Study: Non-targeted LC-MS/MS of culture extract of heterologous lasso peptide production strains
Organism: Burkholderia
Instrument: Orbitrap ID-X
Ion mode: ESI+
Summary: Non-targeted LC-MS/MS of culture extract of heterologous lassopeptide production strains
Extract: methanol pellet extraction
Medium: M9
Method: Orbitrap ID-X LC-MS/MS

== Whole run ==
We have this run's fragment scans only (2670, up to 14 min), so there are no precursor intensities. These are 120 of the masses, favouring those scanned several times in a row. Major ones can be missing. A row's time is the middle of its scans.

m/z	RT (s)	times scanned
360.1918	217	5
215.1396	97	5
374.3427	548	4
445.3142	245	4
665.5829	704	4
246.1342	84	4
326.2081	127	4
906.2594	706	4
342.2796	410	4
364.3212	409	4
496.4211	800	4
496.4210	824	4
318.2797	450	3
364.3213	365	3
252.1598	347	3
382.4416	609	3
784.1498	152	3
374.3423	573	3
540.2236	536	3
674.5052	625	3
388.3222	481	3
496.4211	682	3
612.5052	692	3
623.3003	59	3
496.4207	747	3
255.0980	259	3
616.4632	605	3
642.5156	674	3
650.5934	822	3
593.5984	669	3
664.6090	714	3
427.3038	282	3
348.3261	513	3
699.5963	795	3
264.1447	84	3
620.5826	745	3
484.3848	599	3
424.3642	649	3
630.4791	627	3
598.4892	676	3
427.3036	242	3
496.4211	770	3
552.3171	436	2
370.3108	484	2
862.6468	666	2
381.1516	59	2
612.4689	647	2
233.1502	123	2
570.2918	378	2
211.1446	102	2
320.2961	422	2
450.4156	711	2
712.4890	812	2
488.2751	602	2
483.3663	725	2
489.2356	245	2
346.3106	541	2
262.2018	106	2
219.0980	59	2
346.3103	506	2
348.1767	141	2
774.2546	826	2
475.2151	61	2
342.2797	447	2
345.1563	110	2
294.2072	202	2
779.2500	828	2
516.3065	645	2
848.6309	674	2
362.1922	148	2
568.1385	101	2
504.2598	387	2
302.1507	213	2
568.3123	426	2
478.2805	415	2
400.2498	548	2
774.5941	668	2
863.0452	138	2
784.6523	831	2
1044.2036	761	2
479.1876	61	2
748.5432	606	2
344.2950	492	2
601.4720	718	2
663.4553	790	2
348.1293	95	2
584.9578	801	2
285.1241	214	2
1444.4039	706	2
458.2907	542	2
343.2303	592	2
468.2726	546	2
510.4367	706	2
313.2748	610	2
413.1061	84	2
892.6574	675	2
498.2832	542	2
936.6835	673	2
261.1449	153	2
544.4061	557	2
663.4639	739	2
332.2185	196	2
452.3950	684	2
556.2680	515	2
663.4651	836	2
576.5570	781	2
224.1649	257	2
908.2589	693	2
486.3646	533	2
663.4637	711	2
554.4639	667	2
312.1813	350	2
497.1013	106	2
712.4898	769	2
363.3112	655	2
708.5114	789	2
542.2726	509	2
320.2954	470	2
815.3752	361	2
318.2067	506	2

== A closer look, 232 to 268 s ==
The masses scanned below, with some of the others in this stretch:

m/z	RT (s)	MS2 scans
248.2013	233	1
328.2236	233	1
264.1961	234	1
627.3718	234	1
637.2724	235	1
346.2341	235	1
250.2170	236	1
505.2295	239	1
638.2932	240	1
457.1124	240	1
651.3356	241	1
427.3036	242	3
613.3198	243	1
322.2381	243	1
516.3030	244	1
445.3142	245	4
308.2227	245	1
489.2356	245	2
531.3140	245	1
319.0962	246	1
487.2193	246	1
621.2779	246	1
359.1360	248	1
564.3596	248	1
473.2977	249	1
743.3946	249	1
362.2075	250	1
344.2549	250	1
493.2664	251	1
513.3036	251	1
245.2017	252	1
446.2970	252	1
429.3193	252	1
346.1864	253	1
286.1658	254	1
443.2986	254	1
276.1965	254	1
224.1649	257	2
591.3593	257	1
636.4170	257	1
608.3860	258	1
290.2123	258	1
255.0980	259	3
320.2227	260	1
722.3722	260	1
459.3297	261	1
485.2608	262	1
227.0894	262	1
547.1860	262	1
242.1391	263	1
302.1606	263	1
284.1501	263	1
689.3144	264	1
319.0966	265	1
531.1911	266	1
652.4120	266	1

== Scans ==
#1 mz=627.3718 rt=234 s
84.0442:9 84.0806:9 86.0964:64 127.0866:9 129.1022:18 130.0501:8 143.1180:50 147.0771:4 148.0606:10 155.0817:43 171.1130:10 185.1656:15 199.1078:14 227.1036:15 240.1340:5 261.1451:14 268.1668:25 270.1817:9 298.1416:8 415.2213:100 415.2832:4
Small ions: 171.1130 C8H15N2O2+, 155.0817 C7H11N2O2+, 143.1180 C7H15N2O+, 130.0501 C5H8NO3+, 129.1022 C6H13N2O+, 127.0866 C6H11N2O+, 86.0964 C5H12N+, 84.0806 C5H10N+, 84.0442 C4H6NO+. Often a marker: 86.0964 (leucine or isoleucine immonium); isomers are possible. No confident formula. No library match.

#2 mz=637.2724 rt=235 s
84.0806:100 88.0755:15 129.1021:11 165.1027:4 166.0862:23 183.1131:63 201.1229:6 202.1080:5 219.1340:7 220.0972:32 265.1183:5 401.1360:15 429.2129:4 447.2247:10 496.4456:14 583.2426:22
Small ions: 129.1021 C6H13N2O+, 88.0755 C4H10NO+, 84.0806 C5H10N+. Often a marker: 84.0806 (lysine or pipecolate immonium); isomers are possible. No confident formula. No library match.

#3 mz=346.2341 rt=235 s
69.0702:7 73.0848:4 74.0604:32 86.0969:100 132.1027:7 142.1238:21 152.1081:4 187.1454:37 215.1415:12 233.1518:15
Ion C16H32N3O5+, likely [M+H]+ of C16H31N3O5; structure open. Estimated probability 0.97. Likely class: Polypeptides.
Structure candidates for C16H31N3O5 [M+H]+, most likely first: Thr-Ile-Ile, CCC(C)C(NC(=O)C(NC(=O)C(N)C(C)O)C(C)CC)C(=O)O 0.13; Thr-Ile-Leu, CCC(C)C(NC(=O)C(N)C(C)O)C(=O)NC(CC(C)C)C(=O)O 0.07; Thr-Leu-Ile, CCC(C)C(NC(=O)C(CC(C)C)NC(=O)C(N)C(C)O)C(=O)O 0.05; something else 0.75
Peak formulas, by exact mass: m/z 69.0702 C5H9+; m/z 74.0604 C3H8NO+; m/z 86.0969 C5H12N+; m/z 132.1027 C6H14NO2+; m/z 215.1415 C13H17N3+•; m/z 233.1518 C13H19N3O+•

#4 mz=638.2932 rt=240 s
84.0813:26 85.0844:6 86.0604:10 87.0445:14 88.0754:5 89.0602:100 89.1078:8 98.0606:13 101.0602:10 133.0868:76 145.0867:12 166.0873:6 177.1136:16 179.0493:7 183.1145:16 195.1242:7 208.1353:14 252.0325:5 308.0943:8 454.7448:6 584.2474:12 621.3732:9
Small ions: 101.0602 C5H9O2+, 98.0606 C5H8NO+, 89.1078 C4H13N2+, 89.0602 C4H9O2+, 88.0754 C4H10NO+, 87.0445 C4H7O2+, 86.0604 C4H8NO+, 84.0813 C5H10N+. Often a marker: 89.0602 (polyethylene glycol unit), 84.0813 (lysine or pipecolate immonium); isomers are possible. No confident formula. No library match.

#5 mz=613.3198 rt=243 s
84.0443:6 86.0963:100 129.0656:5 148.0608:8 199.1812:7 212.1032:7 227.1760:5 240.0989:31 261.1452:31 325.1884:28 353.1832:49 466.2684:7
Small ions: 129.0656 C5H9N2O2+, 86.0963 C5H12N+, 84.0443 C4H6NO+. Often a marker: 86.0963 (leucine or isoleucine immonium); isomers are possible. No confident formula. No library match.

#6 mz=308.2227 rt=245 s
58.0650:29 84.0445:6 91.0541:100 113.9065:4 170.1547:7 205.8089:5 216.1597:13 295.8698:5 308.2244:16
Best ion formula, uncertain: C18H30NO3+. Estimated probability 0.80.
Peak formulas, by exact mass: m/z 58.0650 C3H8N+; m/z 84.0445 C4H6NO+; m/z 91.0541 C7H7+; m/z 170.1547 C10H20NO+ (loss of C8H10O2); m/z 216.1597 C11H22NO3+ (loss of C7H8); m/z 308.2244 C18H30NO3+ precursor

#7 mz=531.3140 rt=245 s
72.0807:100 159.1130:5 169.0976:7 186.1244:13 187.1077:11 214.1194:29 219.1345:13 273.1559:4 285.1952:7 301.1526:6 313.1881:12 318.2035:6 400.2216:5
Best ion formula, uncertain: C23H43N6O8+. This ion alone may not settle the call. Estimated probability 0.53.
Peak formulas, by exact mass: m/z 72.0807 C4H10N+; m/z 159.1130 C7H15N2O2+; m/z 169.0976 C8H13N2O2+; m/z 186.1244 C8H16N3O2+; m/z 187.1077 C8H15N2O3+; m/z 273.1559 C11H21N4O4+; m/z 285.1952 C18H25N2O+

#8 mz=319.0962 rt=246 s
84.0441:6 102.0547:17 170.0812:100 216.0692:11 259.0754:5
Best ion formula, uncertain: C12H19N2O6S+. Estimated probability 0.69.
Peak formulas, by exact mass: m/z 84.0441 C4H6NO+; m/z 102.0547 C4H8NO2+; m/z 170.0812 C8H12NO3+ (loss of C4H7NO3S); m/z 216.0692 C9H14NO3S+ (loss of C3H5NO3); m/z 259.0754 C10H15N2O4S+ (loss of C2H4O2)

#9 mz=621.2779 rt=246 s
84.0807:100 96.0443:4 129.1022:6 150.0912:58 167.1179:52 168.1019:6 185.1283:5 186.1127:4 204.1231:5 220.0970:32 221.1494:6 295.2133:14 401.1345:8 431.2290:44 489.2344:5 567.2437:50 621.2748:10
Mass differences fit 3 H2O to 567.2437. Small ions: 167.1179 C9H15N2O+, 150.0912 C9H12NO+, 129.1022 C6H13N2O+, 84.0807 C5H10N+. Often a marker: 84.0807 (lysine or pipecolate immonium); isomers are possible. Candidate ion formulas, none certain: C29H41N4O11+, score 0.10. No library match.

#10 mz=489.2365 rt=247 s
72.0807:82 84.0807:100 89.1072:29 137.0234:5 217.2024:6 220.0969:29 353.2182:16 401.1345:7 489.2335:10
[M+H]+ of C24H32N4O7, probably Cepaciachelin, NCCCCNC(=O)C(CCCCNC(=O)c1cccc(O)c1O)NC(=O)c1cccc(O)c1O. Estimated probability 0.73. Likely class: Benzene and substituted derivatives.
Structure candidates for C24H32N4O7 [M+H]+, most likely first: Cepaciachelin, NCCCCNC(=O)C(CCCCNC(=O)c1cccc(O)c1O)NC(=O)c1cccc(O)c1O 0.73; something else 0.27
Peak formulas, by exact mass: m/z 72.0807 C4H10N+ (*CCCCN); m/z 84.0807 C5H10N+; m/z 89.1072 C4H13N2+ (*NCCCCN); m/z 137.0234 C7H5O3+ (*C(=O)c1cccc(O)c1O); m/z 217.2024 C10H25N4O+; m/z 220.0969 C12H14NO3+; m/z 353.2182 C17H29N4O4+ (loss of C7H4O3); m/z 401.1345 C20H21N2O7+ (*C(=O)C(CCCCNC(=O)c1cccc(O)c1O)NC(=O)c1cccc(O)c1O); m/z 489.2335 C24H33N4O7+ precursor

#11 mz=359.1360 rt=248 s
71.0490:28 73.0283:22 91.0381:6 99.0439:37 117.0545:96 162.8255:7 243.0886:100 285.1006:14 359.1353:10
[M+H]+ of C17H18N4O5; a weak lead is CC(=O)C(O)C(O)Cn1c2nc(=O)[nH]c(=O)c-2nc2cc(C)c(C)cc21 or something close to it. Estimated probability 0.50.
Structure candidates, most likely first: CC(=O)C(O)C(O)Cn1c2nc(=O)[nH]c(=O)c-2nc2cc(C)c(C)cc21 as [M+H]+ 0.16; Cc1cc2nc3c(=O)[nH]c(=O)nc-3n(CC3OCC(O)C3O)c2cc1C as [M+H]+ 0.15; Riboflavin, Cc1cc2nc3c(=O)[nH]c(=O)nc-3n(CC(O)C(O)C(O)CO)c2cc1C as [M+H-H2O]+ 0.05; Cc1cc2nc3c(=O)[nH]c(=O)nc-3n(CC(O)C3COCO3)c2cc1C as [M+H]+ 0.04; something else 0.60
Peak formulas, by exact mass: m/z 71.0490 C4H7O+; m/z 73.0283 C3H5O2+; m/z 91.0381 C3H7O3+; m/z 99.0439 C5H7O2+; m/z 117.0545 C5H9O3+; m/z 285.1006 C16H15NO4+•; m/z 359.1353 C17H19N4O5+ precursor

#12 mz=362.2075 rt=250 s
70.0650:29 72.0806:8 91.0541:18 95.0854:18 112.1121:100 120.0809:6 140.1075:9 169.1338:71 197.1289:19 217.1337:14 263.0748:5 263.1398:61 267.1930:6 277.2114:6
Best ion formula, uncertain: C19H28N3O4+. Estimated probability 0.51.
Structure candidates for C19H27N3O4 [M+H]+, most likely first: Val-Pro-Phe, CC(C)C(N)C(=O)N1CCCC1C(=O)NC(Cc1ccccc1)C(=O)O 0.34; something else 0.66
Peak formulas, by exact mass: m/z 70.0650 C4H8N+; m/z 72.0806 C4H10N+; m/z 91.0541 C7H7+; m/z 95.0854 C7H11+; m/z 112.1121 C7H14N+; m/z 120.0809 C8H10N+; m/z 140.1075 C8H14NO+; m/z 169.1338 C9H17N2O+ (loss of C10H11NO3); m/z 197.1289 C10H17N2O2+ (loss of C9H11NO2); m/z 217.1337 C13H17N2O+ (loss of C6H11NO3); m/z 263.1398 C14H19N2O3+ (loss of C5H9NO)

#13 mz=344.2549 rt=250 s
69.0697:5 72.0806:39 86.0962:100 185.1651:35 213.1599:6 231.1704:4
Ion C17H34N3O4+, likely [M+H]+ of C17H33N3O4; structure open. Estimated probability 0.98.
Structure candidates for C17H33N3O4 [M+H]+, most likely first: Val-Ile-Ile, CCC(C)C(NC(=O)C(NC(=O)C(N)C(C)C)C(C)CC)C(=O)O 0.06; Val-Ile-Leu, CCC(C)C(NC(=O)C(N)C(C)C)C(=O)NC(CC(C)C)C(=O)O 0.04; Val-Leu-Ile, CCC(C)C(NC(=O)C(CC(C)C)NC(=O)C(N)C(C)C)C(=O)O 0.03; something else 0.87
Peak formulas, by exact mass: m/z 69.0697 C5H9+; m/z 72.0806 C4H10N+; m/z 86.0962 C5H12N+; m/z 185.1651 C10H21N2O+ (loss of C7H13NO3); m/z 213.1599 C11H21N2O2+ (loss of C6H13NO2); m/z 231.1704 C11H23N2O3+ (loss of C6H11NO)

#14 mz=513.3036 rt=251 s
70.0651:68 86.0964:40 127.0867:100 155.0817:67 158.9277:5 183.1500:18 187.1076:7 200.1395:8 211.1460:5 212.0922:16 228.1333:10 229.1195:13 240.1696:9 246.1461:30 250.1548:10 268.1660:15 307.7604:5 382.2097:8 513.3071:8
Best ion formula, uncertain: C23H41N6O7+. Estimated probability 0.51.
Peak formulas, by exact mass: m/z 70.0651 C4H8N+; m/z 86.0964 C5H12N+; m/z 127.0867 C6H11N2O+; m/z 155.0817 C7H11N2O2+; m/z 183.1500 C10H19N2O+; m/z 187.1076 C8H15N2O3+; m/z 200.1395 C9H18N3O2+; m/z 228.1333 C10H18N3O3+; m/z 229.1195 C11H13N6+; m/z 240.1696 C12H22N3O2+; m/z 250.1548 C13H20N3O2+; m/z 268.1660 C13H22N3O3+; m/z 513.3071 C23H41N6O7+ precursor

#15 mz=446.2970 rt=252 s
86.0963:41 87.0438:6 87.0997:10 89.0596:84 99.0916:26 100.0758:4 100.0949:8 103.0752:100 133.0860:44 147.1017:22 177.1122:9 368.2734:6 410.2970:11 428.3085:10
Small ions: 147.1017 C7H15O3+, 133.0860 C6H13O3+, 103.0752 C5H11O2+, 99.0916 C5H11N2+, 89.0596 C4H9O2+, 87.0438 C4H7O2+, 86.0963 C5H12N+. Often a marker: 133.0860 (polyethylene glycol unit), 89.0596 (polyethylene glycol unit), 86.0963 (leucine or isoleucine immonium); isomers are possible. Candidate ion formulas, none certain: C20H40N5O6+, score 0.23. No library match.

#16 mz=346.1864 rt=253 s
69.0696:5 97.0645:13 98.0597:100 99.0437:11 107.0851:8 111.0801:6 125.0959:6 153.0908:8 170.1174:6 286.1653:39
Ion C16H28NO7+, likely [M+H]+ of C16H27NO7; structure open. Estimated probability 0.82.
Peak formulas, by exact mass: m/z 69.0696 C5H9+; m/z 97.0645 C6H9O+; m/z 98.0597 C5H8NO+; m/z 99.0437 C5H7O2+; m/z 107.0851 C8H11+; m/z 111.0801 C7H11O+; m/z 125.0959 C8H13O+; m/z 153.0908 C9H13O2+ (loss of C7H15NO5); m/z 170.1174 C9H16NO2+ (loss of C7H12O5); m/z 286.1653 C14H24NO5+ (loss of C2H4O2)

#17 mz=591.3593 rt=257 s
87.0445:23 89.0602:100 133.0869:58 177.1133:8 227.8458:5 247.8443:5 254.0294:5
[M+H]+ of C26H54O14, probably HO-PEG13-OH, OCCOCCOCCOCCOCCOCCOCCOCCOCCOCCOCCOCCOCCO. A better scan would help confirm this. Estimated probability 0.79.
Structure candidates for C26H54O14 [M+H]+, most likely first: HO-PEG13-OH, OCCOCCOCCOCCOCCOCCOCCOCCOCCOCCOCCOCCOCCO 0.79; something else 0.21
Peak formulas, by exact mass: m/z 87.0445 C4H7O2+; m/z 89.0602 C4H9O2+ (*CCOCCO)

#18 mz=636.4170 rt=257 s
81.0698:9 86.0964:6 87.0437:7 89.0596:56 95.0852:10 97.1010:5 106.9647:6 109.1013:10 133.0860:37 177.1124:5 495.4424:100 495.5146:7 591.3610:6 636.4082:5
Best ion formula, uncertain: C28H62NO14+. This spectrum alone may not be enough to confirm it. Some main peaks are unassigned, so the spectrum may be mixed.

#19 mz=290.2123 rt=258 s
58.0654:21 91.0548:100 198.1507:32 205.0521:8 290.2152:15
Ion C18H28NO2+, likely [M]+ of C18H28NO2; structure open. Estimated probability 0.86.
Peak formulas, by exact mass: m/z 58.0654 C3H8N+; m/z 91.0548 C7H7+ (loss of C11H21NO2)

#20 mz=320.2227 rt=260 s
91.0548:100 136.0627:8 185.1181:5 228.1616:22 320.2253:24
The ion is C19H30NO3+. A better scan would help confirm this. Estimated probability 0.97.
Peak formulas, by exact mass: m/z 91.0548 C7H7+; m/z 185.1181 C10H17O3+ (loss of C9H13N); m/z 320.2253 C19H30NO3+ precursor

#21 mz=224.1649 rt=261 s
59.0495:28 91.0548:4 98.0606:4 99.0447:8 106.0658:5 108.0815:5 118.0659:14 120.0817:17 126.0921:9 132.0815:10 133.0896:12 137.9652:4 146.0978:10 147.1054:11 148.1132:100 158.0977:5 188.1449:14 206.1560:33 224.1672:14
The ion is C13H22NO2+. A better scan would help confirm this.

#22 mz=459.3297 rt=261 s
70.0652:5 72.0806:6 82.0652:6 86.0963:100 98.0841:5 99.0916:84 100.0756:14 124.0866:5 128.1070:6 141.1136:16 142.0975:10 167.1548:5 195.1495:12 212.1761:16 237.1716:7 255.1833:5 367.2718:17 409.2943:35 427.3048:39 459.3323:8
Small ions: 167.1548 C10H19N2+, 142.0975 C6H12N3O+, 141.1136 C6H13N4+, 128.1070 C7H14NO+, 100.0756 C5H10NO+, 99.0916 C5H11N2+, 86.0963 C5H12N+, 82.0652 C5H8N+, 72.0806 C4H10N+. Often a marker: 86.0963 (leucine or isoleucine immonium); isomers are possible. No confident formula. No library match.

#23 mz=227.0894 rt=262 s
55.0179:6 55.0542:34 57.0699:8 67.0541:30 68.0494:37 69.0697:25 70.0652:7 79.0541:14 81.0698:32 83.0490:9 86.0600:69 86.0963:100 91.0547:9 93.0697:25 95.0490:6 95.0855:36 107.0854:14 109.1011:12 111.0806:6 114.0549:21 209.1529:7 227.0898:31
Small ions: 111.0806 C7H11O+, 109.1011 C8H13+, 107.0854 C8H11+, 95.0855 C7H11+, 95.0490 C6H7O+, 93.0697 C7H9+, 91.0547 C7H7+, 86.0600 C4H8NO+, 83.0490 C5H7O+, 81.0698 C6H9+, 79.0541 C6H7+, 70.0652 C4H8N+, 69.0697 C5H9+, 68.0494 C4H6N+, 67.0541 C5H7+, 57.0699 C4H9+, 55.0542 C4H7+, 55.0179 C3H3O+. No confident formula. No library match.

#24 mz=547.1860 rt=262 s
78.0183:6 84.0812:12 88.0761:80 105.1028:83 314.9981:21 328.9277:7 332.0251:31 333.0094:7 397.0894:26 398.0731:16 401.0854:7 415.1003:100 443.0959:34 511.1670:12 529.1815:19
Small ions: 105.1028 C4H13N2O+, 88.0761 C4H10NO+, 84.0812 C5H10N+. No confident formula. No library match.

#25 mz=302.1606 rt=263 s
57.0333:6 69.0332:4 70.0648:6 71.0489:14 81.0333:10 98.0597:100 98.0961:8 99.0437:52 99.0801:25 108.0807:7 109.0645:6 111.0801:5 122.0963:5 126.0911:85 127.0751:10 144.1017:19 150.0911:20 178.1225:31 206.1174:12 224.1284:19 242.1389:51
Ion C14H24NO6+, likely [M+H]+ of C14H23NO6; structure open. Estimated probability 0.85.
Peak formulas, by exact mass: m/z 57.0333 C3H5O+; m/z 69.0332 C4H5O+; m/z 70.0648 C4H8N+; m/z 71.0489 C4H7O+; m/z 81.0333 C5H5O+; m/z 98.0597 C5H8NO+; m/z 98.0961 C6H12N+; m/z 99.0437 C5H7O2+; m/z 99.0801 C6H11O+; m/z 108.0807 C7H10N+ (loss of C7H14O6); m/z 109.0645 C7H9O+ (loss of C7H15NO5); m/z 111.0801 C7H11O+ (loss of C7H13NO5); m/z 122.0963 C8H12N+ (loss of C6H12O6); m/z 126.0911 C7H12NO+ (loss of C7H12O5); m/z 127.0751 C7H11O2+ (loss of C7H13NO4); m/z 144.1017 C7H14NO2+ (loss of C7H10O4); m/z 150.0911 C9H12NO+ (loss of C5H12O5); m/z 178.1225 C11H16NO+ (loss of C3H8O5); m/z 206.1174 C12H16NO2+; m/z 224.1284 C12H18NO3+ (loss of C2H6O3); m/z 242.1389 C12H20NO4+ (loss of C2H4O2)

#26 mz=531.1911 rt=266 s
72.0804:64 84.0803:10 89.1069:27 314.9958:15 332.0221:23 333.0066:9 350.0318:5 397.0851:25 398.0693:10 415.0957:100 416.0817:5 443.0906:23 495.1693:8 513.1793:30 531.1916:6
Mass differences fit H2O to 513.1793. Candidate ion formulas, none certain: C23H25F2N8O5+, score 0.89. Top candidate: [M+H]+ of C23H24F2N8O5. Assuming C23H25F2N8O5+: peaks explained: 513.1793 C23H23F2N8O4+, 495.1693 C23H21F2N8O3+, 443.0906 C19H13F2N6O5+, 416.0817 C18H12F2N5O5+, 415.0957 C18H13F2N6O4+, 398.0693 C18H10F2N5O4+, 397.0851 C18H11F2N6O3+, 89.1069 C4H13N2+, 84.0803 C5H10N+, 72.0804 C4H10N+. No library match.

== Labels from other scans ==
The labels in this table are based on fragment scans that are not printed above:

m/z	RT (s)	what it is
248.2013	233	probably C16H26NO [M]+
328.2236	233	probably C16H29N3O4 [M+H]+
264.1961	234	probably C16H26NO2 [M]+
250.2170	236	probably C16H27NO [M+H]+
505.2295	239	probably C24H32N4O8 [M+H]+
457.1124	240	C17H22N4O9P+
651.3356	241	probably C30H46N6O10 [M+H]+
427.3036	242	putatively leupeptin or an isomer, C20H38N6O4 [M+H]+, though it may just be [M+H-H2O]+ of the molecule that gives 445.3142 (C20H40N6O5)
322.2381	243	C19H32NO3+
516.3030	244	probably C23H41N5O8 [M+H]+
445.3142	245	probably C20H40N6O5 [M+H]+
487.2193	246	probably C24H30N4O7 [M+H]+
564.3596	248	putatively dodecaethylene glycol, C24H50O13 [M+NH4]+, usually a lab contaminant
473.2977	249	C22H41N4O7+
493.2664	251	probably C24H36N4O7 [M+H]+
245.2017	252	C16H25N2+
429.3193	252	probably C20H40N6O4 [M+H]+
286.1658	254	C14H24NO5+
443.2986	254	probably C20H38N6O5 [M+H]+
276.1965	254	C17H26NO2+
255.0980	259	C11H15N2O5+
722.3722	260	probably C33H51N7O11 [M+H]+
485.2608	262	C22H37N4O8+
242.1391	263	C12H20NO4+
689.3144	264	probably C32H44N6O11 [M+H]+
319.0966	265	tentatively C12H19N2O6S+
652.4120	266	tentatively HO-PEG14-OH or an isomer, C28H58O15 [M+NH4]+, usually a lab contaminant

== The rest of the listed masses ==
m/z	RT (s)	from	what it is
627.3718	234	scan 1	not assigned
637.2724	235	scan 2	not assigned
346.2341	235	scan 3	probably C16H31N3O5 [M+H]+
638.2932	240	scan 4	not assigned
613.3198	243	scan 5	not assigned
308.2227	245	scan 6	tentatively C18H30NO3+
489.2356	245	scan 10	likely Cepaciachelin, C24H32N4O7 [M+H]+
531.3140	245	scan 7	tentatively C23H43N6O8+
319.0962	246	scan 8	tentatively C12H19N2O6S+
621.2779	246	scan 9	not assigned
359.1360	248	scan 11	tentatively CC(=O)C(O)C(O)Cn1c2nc(=O)[nH]c(=O)c-2nc2cc(C)c(C)cc21 or an isomer, C17H18N4O5 [M+H]+
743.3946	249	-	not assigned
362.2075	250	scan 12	tentatively C19H28N3O4+
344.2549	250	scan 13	probably C17H33N3O4 [M+H]+
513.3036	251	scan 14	tentatively C23H41N6O7+
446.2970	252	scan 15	not assigned
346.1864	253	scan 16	probably C16H27NO7 [M+H]+
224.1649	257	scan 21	probably C13H22NO2+
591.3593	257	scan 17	likely HO-PEG13-OH, C26H54O14 [M+H]+, usually a lab contaminant
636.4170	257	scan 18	tentatively C28H62NO14+ (the spectrum may be mixed)
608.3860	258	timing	probably [M+NH4]+ of the molecule that gives 591.3593 (likely HO-PEG13-OH), usually a lab contaminant
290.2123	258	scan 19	probably C18H28NO2 [M]+
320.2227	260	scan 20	probably C19H30NO3+
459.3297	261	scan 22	not assigned
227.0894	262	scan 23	not assigned
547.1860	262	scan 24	not assigned
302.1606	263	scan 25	probably C14H23NO6 [M+H]+
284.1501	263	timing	probably [M+H-H2O]+ of the molecule that gives 302.1606 (C14H23NO6)
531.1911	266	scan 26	not assigned

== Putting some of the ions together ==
- At 257 s, 2 masses probably come from one molecule, likely HO-PEG13-OH (C26H54O14), usually a lab contaminant: 591.3593 [M+H]+ and 608.3860 [M+NH4]+.
- At 263 s, 2 masses probably come from one molecule, C14H23NO6: 302.1606 [M+H]+ and 284.1501 [M+H-H2O]+.